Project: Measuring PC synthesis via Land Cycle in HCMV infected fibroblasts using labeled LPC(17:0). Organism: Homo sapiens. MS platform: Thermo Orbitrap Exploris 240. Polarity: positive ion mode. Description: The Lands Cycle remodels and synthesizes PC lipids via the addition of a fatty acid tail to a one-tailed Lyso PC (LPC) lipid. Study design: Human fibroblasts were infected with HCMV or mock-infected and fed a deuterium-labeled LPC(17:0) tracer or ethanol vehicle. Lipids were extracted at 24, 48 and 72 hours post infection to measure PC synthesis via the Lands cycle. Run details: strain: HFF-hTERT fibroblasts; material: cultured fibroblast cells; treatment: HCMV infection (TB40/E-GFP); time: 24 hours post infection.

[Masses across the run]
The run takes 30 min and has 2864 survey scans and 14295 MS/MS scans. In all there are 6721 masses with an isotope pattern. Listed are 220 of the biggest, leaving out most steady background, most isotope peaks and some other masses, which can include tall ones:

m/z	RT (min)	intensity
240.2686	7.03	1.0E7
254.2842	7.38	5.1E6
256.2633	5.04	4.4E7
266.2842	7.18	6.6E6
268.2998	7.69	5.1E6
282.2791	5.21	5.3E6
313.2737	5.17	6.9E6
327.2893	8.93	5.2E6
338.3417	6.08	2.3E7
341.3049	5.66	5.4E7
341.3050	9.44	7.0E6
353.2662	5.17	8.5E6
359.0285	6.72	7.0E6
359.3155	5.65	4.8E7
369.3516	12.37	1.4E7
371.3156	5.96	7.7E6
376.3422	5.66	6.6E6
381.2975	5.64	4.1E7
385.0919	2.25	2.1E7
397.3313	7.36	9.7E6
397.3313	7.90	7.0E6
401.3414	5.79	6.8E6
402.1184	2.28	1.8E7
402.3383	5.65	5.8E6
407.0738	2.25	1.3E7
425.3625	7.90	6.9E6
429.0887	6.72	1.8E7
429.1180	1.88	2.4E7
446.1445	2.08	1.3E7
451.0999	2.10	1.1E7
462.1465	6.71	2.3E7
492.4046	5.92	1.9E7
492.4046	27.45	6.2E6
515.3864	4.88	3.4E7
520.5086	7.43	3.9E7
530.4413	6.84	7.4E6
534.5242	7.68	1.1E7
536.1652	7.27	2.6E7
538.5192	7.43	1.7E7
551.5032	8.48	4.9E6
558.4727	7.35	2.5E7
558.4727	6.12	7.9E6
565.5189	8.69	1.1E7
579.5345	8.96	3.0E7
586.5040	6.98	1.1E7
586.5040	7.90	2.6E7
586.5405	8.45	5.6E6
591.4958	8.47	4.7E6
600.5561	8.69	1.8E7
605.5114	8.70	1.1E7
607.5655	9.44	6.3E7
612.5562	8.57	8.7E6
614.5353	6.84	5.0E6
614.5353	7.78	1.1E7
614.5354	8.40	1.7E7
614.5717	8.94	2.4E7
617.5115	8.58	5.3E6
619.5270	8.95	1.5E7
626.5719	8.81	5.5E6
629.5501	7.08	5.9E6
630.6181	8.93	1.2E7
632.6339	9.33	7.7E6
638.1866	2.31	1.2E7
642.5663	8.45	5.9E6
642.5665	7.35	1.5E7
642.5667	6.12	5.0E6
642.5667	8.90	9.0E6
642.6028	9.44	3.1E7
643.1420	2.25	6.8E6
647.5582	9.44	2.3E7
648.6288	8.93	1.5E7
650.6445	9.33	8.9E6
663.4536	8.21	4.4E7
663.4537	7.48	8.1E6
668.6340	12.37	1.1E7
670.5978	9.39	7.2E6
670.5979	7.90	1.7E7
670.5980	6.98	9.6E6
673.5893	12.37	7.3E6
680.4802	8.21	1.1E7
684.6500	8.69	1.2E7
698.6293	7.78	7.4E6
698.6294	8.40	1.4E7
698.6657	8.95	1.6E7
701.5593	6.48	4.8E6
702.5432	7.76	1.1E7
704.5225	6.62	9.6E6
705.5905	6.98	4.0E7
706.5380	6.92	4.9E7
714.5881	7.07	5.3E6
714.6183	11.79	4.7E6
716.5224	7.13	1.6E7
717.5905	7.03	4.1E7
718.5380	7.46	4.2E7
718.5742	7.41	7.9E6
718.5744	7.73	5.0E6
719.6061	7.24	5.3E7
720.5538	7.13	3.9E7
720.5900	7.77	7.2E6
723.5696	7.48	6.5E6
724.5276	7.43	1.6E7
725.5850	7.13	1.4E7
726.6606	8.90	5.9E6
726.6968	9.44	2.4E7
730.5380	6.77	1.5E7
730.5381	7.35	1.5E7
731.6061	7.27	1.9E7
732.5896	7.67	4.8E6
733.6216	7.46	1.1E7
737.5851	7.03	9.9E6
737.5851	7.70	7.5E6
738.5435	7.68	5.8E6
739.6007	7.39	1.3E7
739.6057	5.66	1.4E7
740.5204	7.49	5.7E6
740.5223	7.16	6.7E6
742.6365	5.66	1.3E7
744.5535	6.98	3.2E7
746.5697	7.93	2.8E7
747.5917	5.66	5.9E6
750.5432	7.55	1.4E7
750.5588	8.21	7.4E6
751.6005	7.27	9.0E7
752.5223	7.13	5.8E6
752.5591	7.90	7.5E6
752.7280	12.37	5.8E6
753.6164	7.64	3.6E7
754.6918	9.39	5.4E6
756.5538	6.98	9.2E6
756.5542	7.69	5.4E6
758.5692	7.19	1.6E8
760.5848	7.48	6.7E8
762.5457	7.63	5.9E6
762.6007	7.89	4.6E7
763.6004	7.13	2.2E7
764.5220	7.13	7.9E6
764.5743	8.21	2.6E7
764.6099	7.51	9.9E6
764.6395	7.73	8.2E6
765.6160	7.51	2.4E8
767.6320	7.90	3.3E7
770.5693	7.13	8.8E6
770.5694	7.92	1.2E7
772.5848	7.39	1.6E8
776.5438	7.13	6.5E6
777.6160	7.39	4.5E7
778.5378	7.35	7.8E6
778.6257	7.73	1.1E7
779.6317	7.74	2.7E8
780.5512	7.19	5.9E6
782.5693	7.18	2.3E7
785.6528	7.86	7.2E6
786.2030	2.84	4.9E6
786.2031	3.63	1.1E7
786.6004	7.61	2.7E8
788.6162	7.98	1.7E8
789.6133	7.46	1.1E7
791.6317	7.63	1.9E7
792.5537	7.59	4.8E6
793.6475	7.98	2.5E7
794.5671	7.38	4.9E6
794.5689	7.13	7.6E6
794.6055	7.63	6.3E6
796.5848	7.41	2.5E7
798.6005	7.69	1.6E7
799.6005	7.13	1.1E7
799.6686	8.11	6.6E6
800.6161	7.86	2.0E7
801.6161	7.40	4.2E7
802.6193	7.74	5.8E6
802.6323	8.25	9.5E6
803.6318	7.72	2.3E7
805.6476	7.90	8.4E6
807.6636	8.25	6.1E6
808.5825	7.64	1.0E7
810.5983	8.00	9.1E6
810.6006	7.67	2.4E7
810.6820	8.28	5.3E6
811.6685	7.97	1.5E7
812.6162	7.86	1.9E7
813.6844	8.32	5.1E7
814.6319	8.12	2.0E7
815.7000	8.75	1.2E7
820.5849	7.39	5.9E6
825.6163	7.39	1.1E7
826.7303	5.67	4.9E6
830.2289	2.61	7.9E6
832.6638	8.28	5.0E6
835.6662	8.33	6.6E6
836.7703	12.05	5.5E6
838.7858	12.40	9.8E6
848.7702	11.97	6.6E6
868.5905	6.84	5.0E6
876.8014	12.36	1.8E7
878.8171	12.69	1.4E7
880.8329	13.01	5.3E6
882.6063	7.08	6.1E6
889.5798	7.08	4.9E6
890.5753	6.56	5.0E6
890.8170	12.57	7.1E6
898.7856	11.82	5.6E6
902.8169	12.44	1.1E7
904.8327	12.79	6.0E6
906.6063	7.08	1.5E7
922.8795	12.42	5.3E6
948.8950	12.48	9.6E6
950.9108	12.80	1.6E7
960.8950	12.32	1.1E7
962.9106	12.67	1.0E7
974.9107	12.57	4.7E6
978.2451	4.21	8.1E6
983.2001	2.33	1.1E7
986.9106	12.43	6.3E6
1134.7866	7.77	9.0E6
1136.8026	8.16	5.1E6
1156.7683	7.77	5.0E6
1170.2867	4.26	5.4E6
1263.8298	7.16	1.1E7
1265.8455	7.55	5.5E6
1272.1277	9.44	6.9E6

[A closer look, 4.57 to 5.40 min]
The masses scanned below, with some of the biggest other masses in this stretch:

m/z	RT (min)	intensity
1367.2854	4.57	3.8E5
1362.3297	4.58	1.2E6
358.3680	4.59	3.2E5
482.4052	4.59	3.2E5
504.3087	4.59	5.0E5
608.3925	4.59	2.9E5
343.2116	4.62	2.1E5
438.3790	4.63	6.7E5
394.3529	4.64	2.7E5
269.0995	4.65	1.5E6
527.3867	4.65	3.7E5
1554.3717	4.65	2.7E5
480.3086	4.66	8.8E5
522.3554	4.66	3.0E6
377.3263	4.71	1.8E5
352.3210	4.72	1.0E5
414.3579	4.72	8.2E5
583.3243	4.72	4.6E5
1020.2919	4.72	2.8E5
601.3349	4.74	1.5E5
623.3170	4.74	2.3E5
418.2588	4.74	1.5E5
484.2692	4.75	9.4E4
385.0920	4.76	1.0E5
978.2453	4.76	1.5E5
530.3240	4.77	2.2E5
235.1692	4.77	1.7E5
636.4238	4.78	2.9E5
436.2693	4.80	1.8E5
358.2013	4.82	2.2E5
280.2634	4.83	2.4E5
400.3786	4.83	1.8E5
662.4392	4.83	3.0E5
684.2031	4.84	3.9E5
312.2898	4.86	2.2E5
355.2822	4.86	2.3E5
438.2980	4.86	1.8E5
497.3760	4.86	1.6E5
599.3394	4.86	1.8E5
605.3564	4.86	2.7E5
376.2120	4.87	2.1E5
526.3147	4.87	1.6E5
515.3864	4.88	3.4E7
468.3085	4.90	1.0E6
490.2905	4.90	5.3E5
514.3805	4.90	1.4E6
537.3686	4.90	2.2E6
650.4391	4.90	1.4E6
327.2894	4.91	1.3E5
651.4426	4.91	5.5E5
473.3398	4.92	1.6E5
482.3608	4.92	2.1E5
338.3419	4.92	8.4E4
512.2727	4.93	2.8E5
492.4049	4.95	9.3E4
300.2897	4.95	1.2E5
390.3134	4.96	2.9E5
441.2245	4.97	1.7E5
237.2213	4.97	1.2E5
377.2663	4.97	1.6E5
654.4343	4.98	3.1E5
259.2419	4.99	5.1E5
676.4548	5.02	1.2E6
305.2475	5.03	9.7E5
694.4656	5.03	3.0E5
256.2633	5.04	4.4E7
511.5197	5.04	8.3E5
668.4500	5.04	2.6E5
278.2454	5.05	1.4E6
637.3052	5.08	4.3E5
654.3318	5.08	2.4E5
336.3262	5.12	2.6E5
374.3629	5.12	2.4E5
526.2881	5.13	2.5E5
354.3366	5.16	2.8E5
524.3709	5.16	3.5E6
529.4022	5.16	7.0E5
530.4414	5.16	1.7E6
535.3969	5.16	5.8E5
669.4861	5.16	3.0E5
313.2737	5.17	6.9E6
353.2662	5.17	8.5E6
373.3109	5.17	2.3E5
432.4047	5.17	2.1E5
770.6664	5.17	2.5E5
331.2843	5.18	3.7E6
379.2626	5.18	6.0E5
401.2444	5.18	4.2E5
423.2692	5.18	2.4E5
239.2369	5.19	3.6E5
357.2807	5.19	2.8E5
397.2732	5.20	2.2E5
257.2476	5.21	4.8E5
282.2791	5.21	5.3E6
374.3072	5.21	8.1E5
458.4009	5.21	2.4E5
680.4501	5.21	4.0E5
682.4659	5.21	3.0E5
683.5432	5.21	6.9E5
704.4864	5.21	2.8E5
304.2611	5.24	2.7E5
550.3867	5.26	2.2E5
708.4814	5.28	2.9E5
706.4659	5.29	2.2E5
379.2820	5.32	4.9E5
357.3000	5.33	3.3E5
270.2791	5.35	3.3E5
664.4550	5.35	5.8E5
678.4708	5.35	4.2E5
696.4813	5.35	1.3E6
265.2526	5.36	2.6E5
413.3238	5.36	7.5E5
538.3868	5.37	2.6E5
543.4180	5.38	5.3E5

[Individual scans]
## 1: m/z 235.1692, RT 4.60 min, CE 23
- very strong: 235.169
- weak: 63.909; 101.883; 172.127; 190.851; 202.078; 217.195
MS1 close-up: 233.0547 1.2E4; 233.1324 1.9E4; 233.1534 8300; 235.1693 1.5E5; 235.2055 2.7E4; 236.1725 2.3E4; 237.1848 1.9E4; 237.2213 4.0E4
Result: Best ion formula, uncertain: C15H23O2+. A better scan would help confirm this.

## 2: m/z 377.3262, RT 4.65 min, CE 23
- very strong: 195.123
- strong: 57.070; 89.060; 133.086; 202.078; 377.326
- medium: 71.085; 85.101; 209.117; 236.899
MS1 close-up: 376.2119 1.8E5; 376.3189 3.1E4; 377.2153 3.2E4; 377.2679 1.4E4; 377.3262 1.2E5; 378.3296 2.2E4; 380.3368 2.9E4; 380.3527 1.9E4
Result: C21H45O5+; most likely C21H44O5 as [M+H]+. No structure assigned. Confidence 0.92. Class: Organooxygen compounds.
Peaks: 57.070 C4H9+; 71.085 C5H11+; 85.101 C6H13+; 195.123 C8H19O5+ (C13H26 lost); 377.326 C21H45O5+ (precursor)

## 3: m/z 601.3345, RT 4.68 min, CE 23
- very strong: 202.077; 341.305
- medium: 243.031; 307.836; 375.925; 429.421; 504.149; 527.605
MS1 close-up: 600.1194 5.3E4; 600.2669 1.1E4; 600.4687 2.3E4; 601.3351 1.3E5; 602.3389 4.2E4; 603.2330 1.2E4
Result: Probably LPI 18:0, C27H53O12P, as [M+H]+. Confidence 0.76.
Peaks: 202.077 C16H10+•; 341.305 C21H41O3+

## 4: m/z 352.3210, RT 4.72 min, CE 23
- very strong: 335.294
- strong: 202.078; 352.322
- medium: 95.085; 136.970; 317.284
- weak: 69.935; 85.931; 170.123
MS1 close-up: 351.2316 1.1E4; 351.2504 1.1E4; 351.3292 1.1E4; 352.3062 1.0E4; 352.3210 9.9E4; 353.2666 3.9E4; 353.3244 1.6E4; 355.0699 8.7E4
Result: Ion formula C22H42NO2+; adduct and structure open. Confidence 0.92.
Peaks: 95.085 C7H11+; 317.284 C22H37O+ (H2O + NH3 lost); 335.294 C22H39O2+ (NH3 lost); 352.322 C22H42NO2+ (precursor)

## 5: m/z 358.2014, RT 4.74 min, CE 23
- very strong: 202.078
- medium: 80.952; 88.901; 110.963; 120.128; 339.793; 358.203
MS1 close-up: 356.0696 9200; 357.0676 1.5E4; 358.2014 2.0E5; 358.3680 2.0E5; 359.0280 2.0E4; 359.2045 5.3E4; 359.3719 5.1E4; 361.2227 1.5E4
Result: Best ion formula, uncertain: C21H28NO4+. A better scan would help confirm this.

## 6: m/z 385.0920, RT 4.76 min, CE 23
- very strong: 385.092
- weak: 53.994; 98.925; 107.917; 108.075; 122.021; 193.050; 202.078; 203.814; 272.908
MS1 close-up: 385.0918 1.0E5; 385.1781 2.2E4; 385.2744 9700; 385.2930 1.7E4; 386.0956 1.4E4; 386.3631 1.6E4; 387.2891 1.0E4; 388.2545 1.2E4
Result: Tentative formulas, best first: C20H17O8+ 0.51. The first would be C20H16O8 as [M+H]+.

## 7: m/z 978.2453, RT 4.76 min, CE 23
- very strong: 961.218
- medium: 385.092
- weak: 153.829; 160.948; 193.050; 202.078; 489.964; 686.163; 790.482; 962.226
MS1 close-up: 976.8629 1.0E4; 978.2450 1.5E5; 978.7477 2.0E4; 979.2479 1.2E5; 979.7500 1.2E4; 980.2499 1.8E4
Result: Likely O=C1OCCOC(=O)c2ccc(cc2)C(=O)OCCOC(=O)c2ccc(cc2)C(=O)OCCOC(=O)c2ccc(cc2)C(=O)OCCOC(=O)c2ccc(cc2)C(=O)OCCOC(=O)c2ccc1cc2 (C50H40O20, [M+NH4]+). Confidence 0.79.
Peaks: 193.050 C10H9O4+; 385.092 C20H17O8+; 961.218 C50H41O20+ (NH3 lost)
Chance of each structure for C50H40O20 [M+NH4]+: O=C1OCCOC(=O)c2ccc(cc2)C(=O)OCCOC(=O)c2ccc(cc2)C(=O)OCCOC(=O)c2ccc(cc2)C(=O)OCCOC(=O)c2ccc(cc2)C(=O)OCCOC(=O)c2ccc1cc2: 79%; other: 21%

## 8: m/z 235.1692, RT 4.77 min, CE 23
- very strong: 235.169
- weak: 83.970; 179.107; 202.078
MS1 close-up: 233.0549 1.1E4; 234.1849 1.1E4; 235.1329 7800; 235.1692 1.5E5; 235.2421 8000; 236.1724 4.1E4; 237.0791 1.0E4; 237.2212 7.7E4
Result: Best ion formula, uncertain: C15H23O2+.

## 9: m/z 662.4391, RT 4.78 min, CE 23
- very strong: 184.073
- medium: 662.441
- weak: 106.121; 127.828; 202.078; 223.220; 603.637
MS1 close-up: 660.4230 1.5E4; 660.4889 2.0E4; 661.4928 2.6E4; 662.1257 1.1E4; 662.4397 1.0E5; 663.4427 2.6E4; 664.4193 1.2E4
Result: Best ion formula, uncertain: C34H65NO9P+. Confidence 0.74.
Peaks: 184.073 C5H15NO4P+; 662.441 C34H65NO9P+ (precursor)

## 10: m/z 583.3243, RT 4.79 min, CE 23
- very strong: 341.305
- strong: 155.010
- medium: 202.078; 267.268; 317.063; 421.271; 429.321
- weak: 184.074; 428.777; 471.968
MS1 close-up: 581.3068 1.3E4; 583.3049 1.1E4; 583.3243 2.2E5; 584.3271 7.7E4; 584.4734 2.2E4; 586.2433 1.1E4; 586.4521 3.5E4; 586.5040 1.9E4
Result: Probably LPI 18:0, C27H53O12P, as [M+H-H2O]+. Confidence 0.75.
Peaks: 155.010 C3H8O5P+; 202.078 C16H10+•; 267.268 C18H35O+; 317.063 C9H18O10P+; 341.305 C21H41O3+; 421.271 C21H42O6P+ (C6H10O5 lost); 429.321 C24H45O6+ (C3H7O5P lost)

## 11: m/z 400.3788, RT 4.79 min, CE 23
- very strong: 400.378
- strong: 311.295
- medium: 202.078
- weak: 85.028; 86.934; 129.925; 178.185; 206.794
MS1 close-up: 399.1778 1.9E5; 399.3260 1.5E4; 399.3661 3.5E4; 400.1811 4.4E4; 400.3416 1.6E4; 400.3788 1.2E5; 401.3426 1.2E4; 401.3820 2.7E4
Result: Best ion formula, uncertain: C24H50NO3+. Confidence 0.85.
Peaks: 85.028 C4H5O2+; 311.295 C20H39O2+ (C4H11NO lost); 400.378 C24H50NO3+ (precursor)

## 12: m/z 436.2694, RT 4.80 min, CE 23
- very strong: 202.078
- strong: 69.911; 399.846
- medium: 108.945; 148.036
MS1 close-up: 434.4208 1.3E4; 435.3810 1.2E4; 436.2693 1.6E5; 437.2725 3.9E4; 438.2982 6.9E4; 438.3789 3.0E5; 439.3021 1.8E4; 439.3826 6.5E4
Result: Best ion formula, uncertain: C24H38NO6+. Confidence 0.60.
Peaks: 202.078 C16H10+•

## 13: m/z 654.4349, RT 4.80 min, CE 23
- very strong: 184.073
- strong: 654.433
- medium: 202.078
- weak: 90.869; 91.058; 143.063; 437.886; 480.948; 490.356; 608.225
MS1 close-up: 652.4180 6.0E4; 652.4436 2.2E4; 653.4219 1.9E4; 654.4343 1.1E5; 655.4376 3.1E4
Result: Tentative formulas, best first: C32H65NO10P+ 0.37.

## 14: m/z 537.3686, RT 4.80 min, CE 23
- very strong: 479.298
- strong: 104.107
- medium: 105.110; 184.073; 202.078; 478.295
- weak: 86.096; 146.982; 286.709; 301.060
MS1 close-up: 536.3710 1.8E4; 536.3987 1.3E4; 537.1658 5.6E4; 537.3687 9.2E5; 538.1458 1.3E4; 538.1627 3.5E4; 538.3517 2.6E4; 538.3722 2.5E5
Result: Losses from the precursor: C3H9N to 478.295.

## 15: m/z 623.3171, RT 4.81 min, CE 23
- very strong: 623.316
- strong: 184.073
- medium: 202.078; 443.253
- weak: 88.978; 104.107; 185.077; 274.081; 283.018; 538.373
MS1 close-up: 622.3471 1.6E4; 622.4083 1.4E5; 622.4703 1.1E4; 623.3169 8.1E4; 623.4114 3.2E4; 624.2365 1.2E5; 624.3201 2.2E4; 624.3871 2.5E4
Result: Elutes with scan 3, and the two masses fit one molecule, C27H53O12P, as [M+H]+ there and [M+Na]+ here. Going by this scan only: Losses from the precursor: C6H12O6 to 443.253.

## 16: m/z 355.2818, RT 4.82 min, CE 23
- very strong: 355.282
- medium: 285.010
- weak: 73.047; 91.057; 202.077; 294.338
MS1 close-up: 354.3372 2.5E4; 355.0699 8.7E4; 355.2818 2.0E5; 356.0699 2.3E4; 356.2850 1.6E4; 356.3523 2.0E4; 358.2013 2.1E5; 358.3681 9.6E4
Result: Reads as siloxane background ion. Confidence 0.95.

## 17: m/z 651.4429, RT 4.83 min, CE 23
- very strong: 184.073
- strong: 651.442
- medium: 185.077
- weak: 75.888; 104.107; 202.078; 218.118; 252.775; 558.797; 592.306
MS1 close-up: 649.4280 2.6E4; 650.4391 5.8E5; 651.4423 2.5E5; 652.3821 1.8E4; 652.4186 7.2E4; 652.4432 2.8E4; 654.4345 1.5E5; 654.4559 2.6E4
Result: Ion formula C33H65NO9P+; adduct and structure open. What was isolated is the M+1 isotope of that ion. Confidence 0.98.

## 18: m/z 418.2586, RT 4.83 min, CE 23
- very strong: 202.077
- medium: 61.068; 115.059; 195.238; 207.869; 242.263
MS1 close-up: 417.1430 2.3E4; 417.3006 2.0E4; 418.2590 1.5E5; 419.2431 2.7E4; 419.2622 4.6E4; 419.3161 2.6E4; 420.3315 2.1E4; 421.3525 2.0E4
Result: Tentative formulas, best first: C24H36NO5+ 0.17.

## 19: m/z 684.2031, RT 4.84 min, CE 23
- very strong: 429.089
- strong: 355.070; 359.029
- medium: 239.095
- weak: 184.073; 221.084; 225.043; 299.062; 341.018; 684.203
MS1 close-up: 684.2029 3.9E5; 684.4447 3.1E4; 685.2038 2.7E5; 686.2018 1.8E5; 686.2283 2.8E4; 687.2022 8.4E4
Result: Reads as siloxane background ion. Confidence 0.95.

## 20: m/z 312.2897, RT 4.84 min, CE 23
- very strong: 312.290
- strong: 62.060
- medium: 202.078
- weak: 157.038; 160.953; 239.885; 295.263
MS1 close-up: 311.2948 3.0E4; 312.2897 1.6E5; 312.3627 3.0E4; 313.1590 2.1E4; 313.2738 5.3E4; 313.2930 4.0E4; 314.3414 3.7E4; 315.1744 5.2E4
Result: N-acylethanolamine; NAE 17:1; C19H37NO2; [M+H]+. The chain is known only by its carbons and double bonds.
Peaks: 62.060 C2H8NO+; 295.263 C19H35O2+ (NH3 lost); 312.290 C19H38NO2+ (precursor)

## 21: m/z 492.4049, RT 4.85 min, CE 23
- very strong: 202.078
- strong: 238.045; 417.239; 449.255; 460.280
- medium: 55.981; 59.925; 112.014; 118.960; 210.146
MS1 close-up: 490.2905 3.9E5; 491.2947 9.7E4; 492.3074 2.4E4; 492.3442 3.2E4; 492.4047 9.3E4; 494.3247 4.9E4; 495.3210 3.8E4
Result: Best ion formula, uncertain: C30H54NO4+. A better scan would help confirm this.

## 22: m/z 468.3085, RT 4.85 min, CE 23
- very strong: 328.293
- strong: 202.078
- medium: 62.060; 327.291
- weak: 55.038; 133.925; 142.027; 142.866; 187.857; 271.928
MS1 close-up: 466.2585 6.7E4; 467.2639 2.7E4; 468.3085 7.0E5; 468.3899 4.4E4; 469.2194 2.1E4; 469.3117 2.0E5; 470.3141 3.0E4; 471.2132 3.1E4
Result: Best ion formula, uncertain: C22H47NO7P+.

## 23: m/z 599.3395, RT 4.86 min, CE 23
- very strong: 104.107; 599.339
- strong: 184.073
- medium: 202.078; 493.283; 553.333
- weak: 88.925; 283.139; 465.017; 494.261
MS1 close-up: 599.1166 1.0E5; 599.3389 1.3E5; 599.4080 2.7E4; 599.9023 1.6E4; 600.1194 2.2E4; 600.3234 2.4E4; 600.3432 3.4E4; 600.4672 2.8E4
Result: Losses from the precursor: CH2O2 to 553.333. The spectrum may be mixed.

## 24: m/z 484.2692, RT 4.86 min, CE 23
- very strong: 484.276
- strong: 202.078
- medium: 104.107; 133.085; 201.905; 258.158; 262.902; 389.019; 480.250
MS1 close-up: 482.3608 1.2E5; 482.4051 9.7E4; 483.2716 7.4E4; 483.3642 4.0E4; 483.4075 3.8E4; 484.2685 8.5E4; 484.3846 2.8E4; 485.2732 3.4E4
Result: No confident match or formula.

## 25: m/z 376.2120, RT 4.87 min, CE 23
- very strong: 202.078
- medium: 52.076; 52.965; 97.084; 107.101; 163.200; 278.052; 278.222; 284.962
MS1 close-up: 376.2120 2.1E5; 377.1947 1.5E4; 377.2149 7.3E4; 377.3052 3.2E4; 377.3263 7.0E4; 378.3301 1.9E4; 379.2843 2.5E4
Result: Best ion formula, uncertain: C21H30NO5+. A better scan would help confirm this.

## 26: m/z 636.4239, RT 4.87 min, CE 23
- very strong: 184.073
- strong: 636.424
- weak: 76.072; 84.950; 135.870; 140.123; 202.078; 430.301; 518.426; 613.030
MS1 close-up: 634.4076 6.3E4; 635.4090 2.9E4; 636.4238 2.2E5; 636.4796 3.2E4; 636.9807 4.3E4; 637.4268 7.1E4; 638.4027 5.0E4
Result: Best ion formula, uncertain: C32H63NO9P+. Confidence 0.52.
Peaks: 184.073 C5H15NO4P+; 636.424 C32H63NO9P+ (precursor)
Chance of each structure for C32H63NO9P [M]+: CCCCCCCCCCCCCCCC(=O)OCCC(COP(=O)(O)OCC[N+](C)(C)C)OC(=O)CCCCCC=O: 11%; other: 89%

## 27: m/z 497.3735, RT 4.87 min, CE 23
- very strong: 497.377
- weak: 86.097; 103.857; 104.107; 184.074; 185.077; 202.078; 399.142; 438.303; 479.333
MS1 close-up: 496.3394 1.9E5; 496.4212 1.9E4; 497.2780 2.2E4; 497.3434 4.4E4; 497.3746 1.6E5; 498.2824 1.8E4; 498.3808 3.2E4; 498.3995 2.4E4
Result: No confident match or formula.

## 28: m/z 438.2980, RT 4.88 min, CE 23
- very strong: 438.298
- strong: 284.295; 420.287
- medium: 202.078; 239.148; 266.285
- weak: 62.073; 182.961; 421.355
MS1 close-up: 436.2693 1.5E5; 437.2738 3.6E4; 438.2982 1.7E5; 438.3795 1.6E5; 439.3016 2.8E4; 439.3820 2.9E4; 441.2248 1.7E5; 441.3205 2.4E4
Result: Probably LPE O-16:1, C21H44NO6P, as [M+H]+. Confidence 0.88.
Peaks: 266.285 C18H36N+ (C3H9O6P lost); 284.295 C18H38NO+ (C3H7O5P lost); 420.287 C21H43NO5P+ (H2O lost); 438.298 C21H45NO6P+ (precursor)

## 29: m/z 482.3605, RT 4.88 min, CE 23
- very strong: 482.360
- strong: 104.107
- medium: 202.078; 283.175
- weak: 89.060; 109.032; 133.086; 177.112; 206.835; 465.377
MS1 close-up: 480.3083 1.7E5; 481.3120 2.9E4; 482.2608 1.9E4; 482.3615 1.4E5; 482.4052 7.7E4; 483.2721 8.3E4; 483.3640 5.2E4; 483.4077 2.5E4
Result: C24H53NO6P+; most likely C24H52NO6P as [M+H]+. No structure assigned. Confidence 0.91. Class: Glycerophospholipids. A better scan would help confirm this.
Peaks: 104.107 C5H14NO+; 482.360 C24H53NO6P+ (precursor)

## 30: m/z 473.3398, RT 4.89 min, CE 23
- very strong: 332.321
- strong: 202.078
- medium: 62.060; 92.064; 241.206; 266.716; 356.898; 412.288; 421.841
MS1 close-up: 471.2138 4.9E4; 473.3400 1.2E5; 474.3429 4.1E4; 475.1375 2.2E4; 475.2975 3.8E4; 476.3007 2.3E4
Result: Losses from the precursor: C2H8NO4P to 332.321.

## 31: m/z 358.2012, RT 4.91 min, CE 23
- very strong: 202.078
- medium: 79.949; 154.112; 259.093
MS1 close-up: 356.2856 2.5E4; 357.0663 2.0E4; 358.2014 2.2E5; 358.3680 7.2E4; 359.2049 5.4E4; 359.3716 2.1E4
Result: Best ion formula, uncertain: C21H28NO4+. A better scan would help confirm this.

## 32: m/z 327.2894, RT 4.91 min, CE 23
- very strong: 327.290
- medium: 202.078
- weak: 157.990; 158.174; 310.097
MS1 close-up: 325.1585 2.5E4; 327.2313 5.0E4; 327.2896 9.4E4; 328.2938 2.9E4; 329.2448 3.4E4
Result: Best ion formula, uncertain: C20H39O3+. Another ion of the same compound would help confirm this.

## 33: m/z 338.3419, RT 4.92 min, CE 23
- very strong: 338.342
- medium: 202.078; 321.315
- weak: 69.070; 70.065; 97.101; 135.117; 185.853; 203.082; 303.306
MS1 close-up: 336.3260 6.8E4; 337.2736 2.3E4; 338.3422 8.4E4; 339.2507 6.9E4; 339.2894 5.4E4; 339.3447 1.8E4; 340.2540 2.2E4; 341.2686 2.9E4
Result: Ion formula C22H44NO+; adduct and structure open. A better scan would help confirm this.

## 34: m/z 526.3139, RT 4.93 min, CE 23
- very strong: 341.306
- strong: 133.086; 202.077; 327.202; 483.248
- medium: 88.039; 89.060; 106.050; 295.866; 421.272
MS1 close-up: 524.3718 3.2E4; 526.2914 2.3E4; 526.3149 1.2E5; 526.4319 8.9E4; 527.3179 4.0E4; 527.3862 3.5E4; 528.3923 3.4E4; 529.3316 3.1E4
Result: Probably LPS 18:0, C24H48NO9P, as [M+H]+. Confidence 0.85.
Peaks: 88.039 C3H6NO2+; 89.060 C4H9O2+; 106.050 C3H8NO3+; 133.086 C6H13O3+; 341.306 C21H41O3+ (C3H8NO6P lost); 421.272 C21H42O6P+ (C3H7NO3 lost)

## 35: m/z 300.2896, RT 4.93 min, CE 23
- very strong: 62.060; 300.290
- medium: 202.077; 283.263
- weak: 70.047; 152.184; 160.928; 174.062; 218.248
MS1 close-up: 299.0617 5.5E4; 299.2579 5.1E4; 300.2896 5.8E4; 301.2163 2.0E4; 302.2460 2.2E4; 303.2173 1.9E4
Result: N-acylethanolamine; NAE 16:0; C18H37NO2; [M+H]+.
Peaks: 62.060 C2H8NO+; 283.263 C18H35O2+ (NH3 lost); 300.290 C18H38NO2+ (precursor)

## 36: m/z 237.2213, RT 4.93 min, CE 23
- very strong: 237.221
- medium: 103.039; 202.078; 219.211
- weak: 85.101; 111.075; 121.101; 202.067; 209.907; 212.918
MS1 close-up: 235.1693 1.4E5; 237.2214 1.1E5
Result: Best ion formula, uncertain: C16H29O+.

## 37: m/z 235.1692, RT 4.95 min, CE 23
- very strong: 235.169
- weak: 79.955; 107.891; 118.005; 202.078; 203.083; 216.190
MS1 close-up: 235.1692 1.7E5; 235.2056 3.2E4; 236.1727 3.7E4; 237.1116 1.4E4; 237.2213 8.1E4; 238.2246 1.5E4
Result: Best ion formula, uncertain: C15H23O2+. A better scan would help confirm this.

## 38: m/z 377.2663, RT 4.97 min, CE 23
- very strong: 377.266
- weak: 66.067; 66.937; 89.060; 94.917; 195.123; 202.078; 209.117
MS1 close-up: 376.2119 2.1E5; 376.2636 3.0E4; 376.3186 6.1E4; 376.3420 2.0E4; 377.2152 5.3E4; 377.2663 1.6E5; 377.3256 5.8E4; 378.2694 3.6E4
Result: Tentative formulas, best first: C21H38NaO4+ 0.12.

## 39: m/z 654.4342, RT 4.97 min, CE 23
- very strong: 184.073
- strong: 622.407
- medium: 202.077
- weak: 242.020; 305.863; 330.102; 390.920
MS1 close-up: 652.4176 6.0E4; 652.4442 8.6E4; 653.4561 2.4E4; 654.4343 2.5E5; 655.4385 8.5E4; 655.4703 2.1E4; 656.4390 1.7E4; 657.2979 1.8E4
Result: Best ion formula, uncertain: C32H65NO10P+. Confidence 0.57.
Peaks: 184.073 C5H15NO4P+; 622.407 C31H61NO9P+ (CH4O lost)

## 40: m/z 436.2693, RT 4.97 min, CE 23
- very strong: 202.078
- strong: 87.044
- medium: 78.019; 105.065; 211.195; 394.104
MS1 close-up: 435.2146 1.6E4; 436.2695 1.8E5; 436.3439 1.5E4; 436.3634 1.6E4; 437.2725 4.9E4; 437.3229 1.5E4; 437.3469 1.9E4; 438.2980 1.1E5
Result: Best ion formula, uncertain: C24H38NO6+. A better scan would help confirm this. Confidence 0.73.
Peaks: 78.019 CH4NO3+; 87.044 C4H7O2+; 202.078 C16H10+•

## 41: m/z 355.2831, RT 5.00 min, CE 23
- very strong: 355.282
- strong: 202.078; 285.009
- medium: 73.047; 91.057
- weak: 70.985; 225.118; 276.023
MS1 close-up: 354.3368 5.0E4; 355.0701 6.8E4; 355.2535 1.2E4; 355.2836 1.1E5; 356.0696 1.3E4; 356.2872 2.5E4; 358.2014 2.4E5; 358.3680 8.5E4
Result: Reads as siloxane background ion. Confidence 0.95.

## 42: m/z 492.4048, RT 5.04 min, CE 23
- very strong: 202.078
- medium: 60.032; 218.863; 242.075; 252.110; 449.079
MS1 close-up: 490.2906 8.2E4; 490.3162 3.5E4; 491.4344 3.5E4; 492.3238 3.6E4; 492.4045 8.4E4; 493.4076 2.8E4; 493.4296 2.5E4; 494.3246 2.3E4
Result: Best ion formula, uncertain: C30H54NO4+. A better scan would help confirm this.

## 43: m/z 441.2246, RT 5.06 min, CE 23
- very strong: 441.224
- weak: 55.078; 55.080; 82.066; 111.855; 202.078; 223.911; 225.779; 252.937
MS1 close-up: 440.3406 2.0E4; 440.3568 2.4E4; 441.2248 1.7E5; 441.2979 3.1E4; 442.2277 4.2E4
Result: Best ion formula, uncertain: C24H34NaO6+. Another ion of the same compound would help confirm this.

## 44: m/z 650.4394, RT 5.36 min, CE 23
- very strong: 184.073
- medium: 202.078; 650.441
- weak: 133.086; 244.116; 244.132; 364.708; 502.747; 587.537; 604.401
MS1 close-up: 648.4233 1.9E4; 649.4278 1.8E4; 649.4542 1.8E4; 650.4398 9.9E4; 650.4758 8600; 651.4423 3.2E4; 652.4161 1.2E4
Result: Probably PC 25:1;O, C33H64NO9P, as [M+H]+. Confidence 0.82.
Peaks: 184.073 C5H15NO4P+; 650.441 C33H65NO9P+ (precursor)

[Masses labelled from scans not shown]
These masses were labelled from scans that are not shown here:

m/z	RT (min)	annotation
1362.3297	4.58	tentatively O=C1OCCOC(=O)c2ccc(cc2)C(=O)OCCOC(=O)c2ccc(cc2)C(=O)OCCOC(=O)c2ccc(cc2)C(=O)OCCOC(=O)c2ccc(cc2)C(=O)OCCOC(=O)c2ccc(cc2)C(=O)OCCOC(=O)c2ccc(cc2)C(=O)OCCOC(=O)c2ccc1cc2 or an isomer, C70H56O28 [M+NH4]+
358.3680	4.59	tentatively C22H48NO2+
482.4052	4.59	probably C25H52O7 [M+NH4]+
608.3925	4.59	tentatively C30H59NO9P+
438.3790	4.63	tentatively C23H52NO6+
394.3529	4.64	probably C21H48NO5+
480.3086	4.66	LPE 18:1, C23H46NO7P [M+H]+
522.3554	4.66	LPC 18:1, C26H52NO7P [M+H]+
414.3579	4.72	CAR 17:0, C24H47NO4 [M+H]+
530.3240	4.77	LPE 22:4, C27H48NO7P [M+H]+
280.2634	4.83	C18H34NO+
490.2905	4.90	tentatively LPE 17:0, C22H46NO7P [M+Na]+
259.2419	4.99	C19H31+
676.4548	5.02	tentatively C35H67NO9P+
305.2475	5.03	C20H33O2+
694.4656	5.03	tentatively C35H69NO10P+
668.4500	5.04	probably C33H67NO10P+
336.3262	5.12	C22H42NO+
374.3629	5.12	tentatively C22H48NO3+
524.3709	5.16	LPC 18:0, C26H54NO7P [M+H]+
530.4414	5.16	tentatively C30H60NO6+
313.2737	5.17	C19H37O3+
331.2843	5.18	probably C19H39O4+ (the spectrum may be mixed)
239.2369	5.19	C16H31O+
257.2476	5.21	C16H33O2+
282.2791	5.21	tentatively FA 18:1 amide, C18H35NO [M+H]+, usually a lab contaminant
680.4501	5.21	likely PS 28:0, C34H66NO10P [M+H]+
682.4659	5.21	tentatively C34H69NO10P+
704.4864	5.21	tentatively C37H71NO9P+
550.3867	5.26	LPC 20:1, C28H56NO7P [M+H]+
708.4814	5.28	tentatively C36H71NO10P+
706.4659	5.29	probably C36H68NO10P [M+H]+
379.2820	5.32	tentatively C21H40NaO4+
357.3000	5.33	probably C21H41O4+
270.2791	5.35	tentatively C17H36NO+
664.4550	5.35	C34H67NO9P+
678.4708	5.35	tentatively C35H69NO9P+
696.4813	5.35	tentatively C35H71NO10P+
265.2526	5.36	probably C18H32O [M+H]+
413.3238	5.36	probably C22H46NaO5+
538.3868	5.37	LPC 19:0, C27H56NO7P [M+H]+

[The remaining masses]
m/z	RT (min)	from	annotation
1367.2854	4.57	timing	probably [M+Na]+ of the molecule that gives 1362.3297 (C70H56O28)
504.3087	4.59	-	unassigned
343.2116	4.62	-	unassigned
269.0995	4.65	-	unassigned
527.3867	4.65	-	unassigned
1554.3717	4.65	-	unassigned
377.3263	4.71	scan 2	probably C21H44O5 [M+H]+
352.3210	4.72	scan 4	C22H42NO2+
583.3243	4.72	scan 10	likely LPI 18:0, C27H53O12P [M+H-H2O]+
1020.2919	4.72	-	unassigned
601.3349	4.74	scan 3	likely LPI 18:0, C27H53O12P [M+H]+
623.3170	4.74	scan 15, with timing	probably [M+Na]+ of the molecule that gives 601.3349 (likely LPI 18:0)
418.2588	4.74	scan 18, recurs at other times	unassigned (perhaps background, or a peak's tail)
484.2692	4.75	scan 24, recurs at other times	unassigned (perhaps background, or a peak's tail)
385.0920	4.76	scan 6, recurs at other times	unassigned (perhaps background, or a peak's tail)
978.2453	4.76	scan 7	likely O=C1OCCOC(=O)c2ccc(cc2)C(=O)OCCOC(=O)c2ccc(cc2)C(=O)OCCOC(=O)c2ccc(cc2)C(=O)OCCOC(=O)c2ccc(cc2)C(=O)OCCOC(=O)c2ccc1cc2, C50H40O20 [M+NH4]+, usually a lab contaminant
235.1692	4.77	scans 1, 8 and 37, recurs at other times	tentatively C15H23O2+ (perhaps background, or a peak's tail)
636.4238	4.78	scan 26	tentatively C32H63NO9P+
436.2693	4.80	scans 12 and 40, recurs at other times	tentatively C24H38NO6+ (perhaps background, or a peak's tail)
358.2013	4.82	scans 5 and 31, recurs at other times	tentatively C21H28NO4+ (perhaps background, or a peak's tail)
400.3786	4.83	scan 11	tentatively C24H50NO3+
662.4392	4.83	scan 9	tentatively C34H65NO9P+
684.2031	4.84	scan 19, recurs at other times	probably a siloxane background ion (perhaps background, or a peak's tail)
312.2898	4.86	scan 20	NAE 17:1, C19H37NO2 [M+H]+
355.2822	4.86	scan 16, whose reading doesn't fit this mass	unassigned
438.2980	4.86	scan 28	likely LPE O-16:1, C21H44NO6P [M+H]+
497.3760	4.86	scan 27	unassigned
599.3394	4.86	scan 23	unassigned
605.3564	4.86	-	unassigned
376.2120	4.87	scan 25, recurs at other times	tentatively C21H30NO5+ (perhaps background, or a peak's tail)
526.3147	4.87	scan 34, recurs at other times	likely LPS 18:0, C24H48NO9P [M+H]+ (perhaps background, or a peak's tail)
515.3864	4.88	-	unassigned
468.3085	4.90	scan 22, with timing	probably [M+H]+ of the molecule that gives 490.2905 (tentatively LPE 17:0)
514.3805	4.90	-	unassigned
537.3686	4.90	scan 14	unassigned
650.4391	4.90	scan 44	likely PC 25:1;O, C33H64NO9P [M+H]+
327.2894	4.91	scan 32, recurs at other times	tentatively C20H39O3+ (perhaps background, or a peak's tail)
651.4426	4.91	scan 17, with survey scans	probably an isotope peak of 650.4391
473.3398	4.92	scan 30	unassigned
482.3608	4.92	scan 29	probably C24H52NO6P [M+H]+
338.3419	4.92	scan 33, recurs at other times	probably C22H44NO+ (perhaps background, or a peak's tail)
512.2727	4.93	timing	probably [M+2Na-H]+ of the molecule that gives 490.2905 (tentatively LPE 17:0)
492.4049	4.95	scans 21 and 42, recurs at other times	tentatively C30H54NO4+ (perhaps background, or a peak's tail)
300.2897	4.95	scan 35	NAE 16:0, C18H37NO2 [M+H]+
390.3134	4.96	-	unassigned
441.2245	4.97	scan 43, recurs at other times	tentatively C24H34NaO6+ (perhaps background, or a peak's tail)
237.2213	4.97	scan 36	tentatively C16H29O+
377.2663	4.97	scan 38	unassigned
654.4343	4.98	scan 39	tentatively C32H65NO10P+
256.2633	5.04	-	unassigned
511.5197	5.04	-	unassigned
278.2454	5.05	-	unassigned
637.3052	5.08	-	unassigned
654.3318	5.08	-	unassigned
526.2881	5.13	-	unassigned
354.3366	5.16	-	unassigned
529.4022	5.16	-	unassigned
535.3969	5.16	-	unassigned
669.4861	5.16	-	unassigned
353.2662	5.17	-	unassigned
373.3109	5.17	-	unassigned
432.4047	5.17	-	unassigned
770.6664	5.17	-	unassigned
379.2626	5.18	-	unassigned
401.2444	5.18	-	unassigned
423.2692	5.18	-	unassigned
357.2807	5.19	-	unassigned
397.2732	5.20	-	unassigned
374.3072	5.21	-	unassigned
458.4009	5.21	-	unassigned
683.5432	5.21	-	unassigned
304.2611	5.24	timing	probably [M+Na]+ of the molecule that gives 282.2791 (tentatively FA 18:1 amide), usually a lab contaminant
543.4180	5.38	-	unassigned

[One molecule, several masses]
- At 4.58 min, 2 masses probably come from one molecule, tentatively O=C1OCCOC(=O)c2ccc(cc2)C(=O)OCCOC(=O)c2ccc(cc2)C(=O)OCCOC(=O)c2ccc(cc2)C(=O)OCCOC(=O)c2ccc(cc2)C(=O)OCCOC(=O)c2ccc(cc2)C(=O)OCCOC(=O)c2ccc(cc2)C(=O)OCCOC(=O)c2ccc1cc2 or an isomer (C70H56O28): 1362.3297 [M+NH4]+ and 1367.2854 [M+Na]+.
- At 4.74 min, 2 masses probably come from one molecule, likely LPI 18:0 (C27H53O12P): 601.3349 [M+H]+ and 623.3170 [M+Na]+.
- At 4.90 min, 3 masses probably come from one molecule, tentatively LPE 17:0 (C22H46NO7P): 490.2905 [M+Na]+, 468.3085 [M+H]+ and 512.2727 [M+2Na-H]+.
- At 5.21 min, 2 masses probably come from one molecule, tentatively FA 18:1 amide (C18H35NO), usually a lab contaminant: 282.2791 [M+H]+ and 304.2611 [M+Na]+.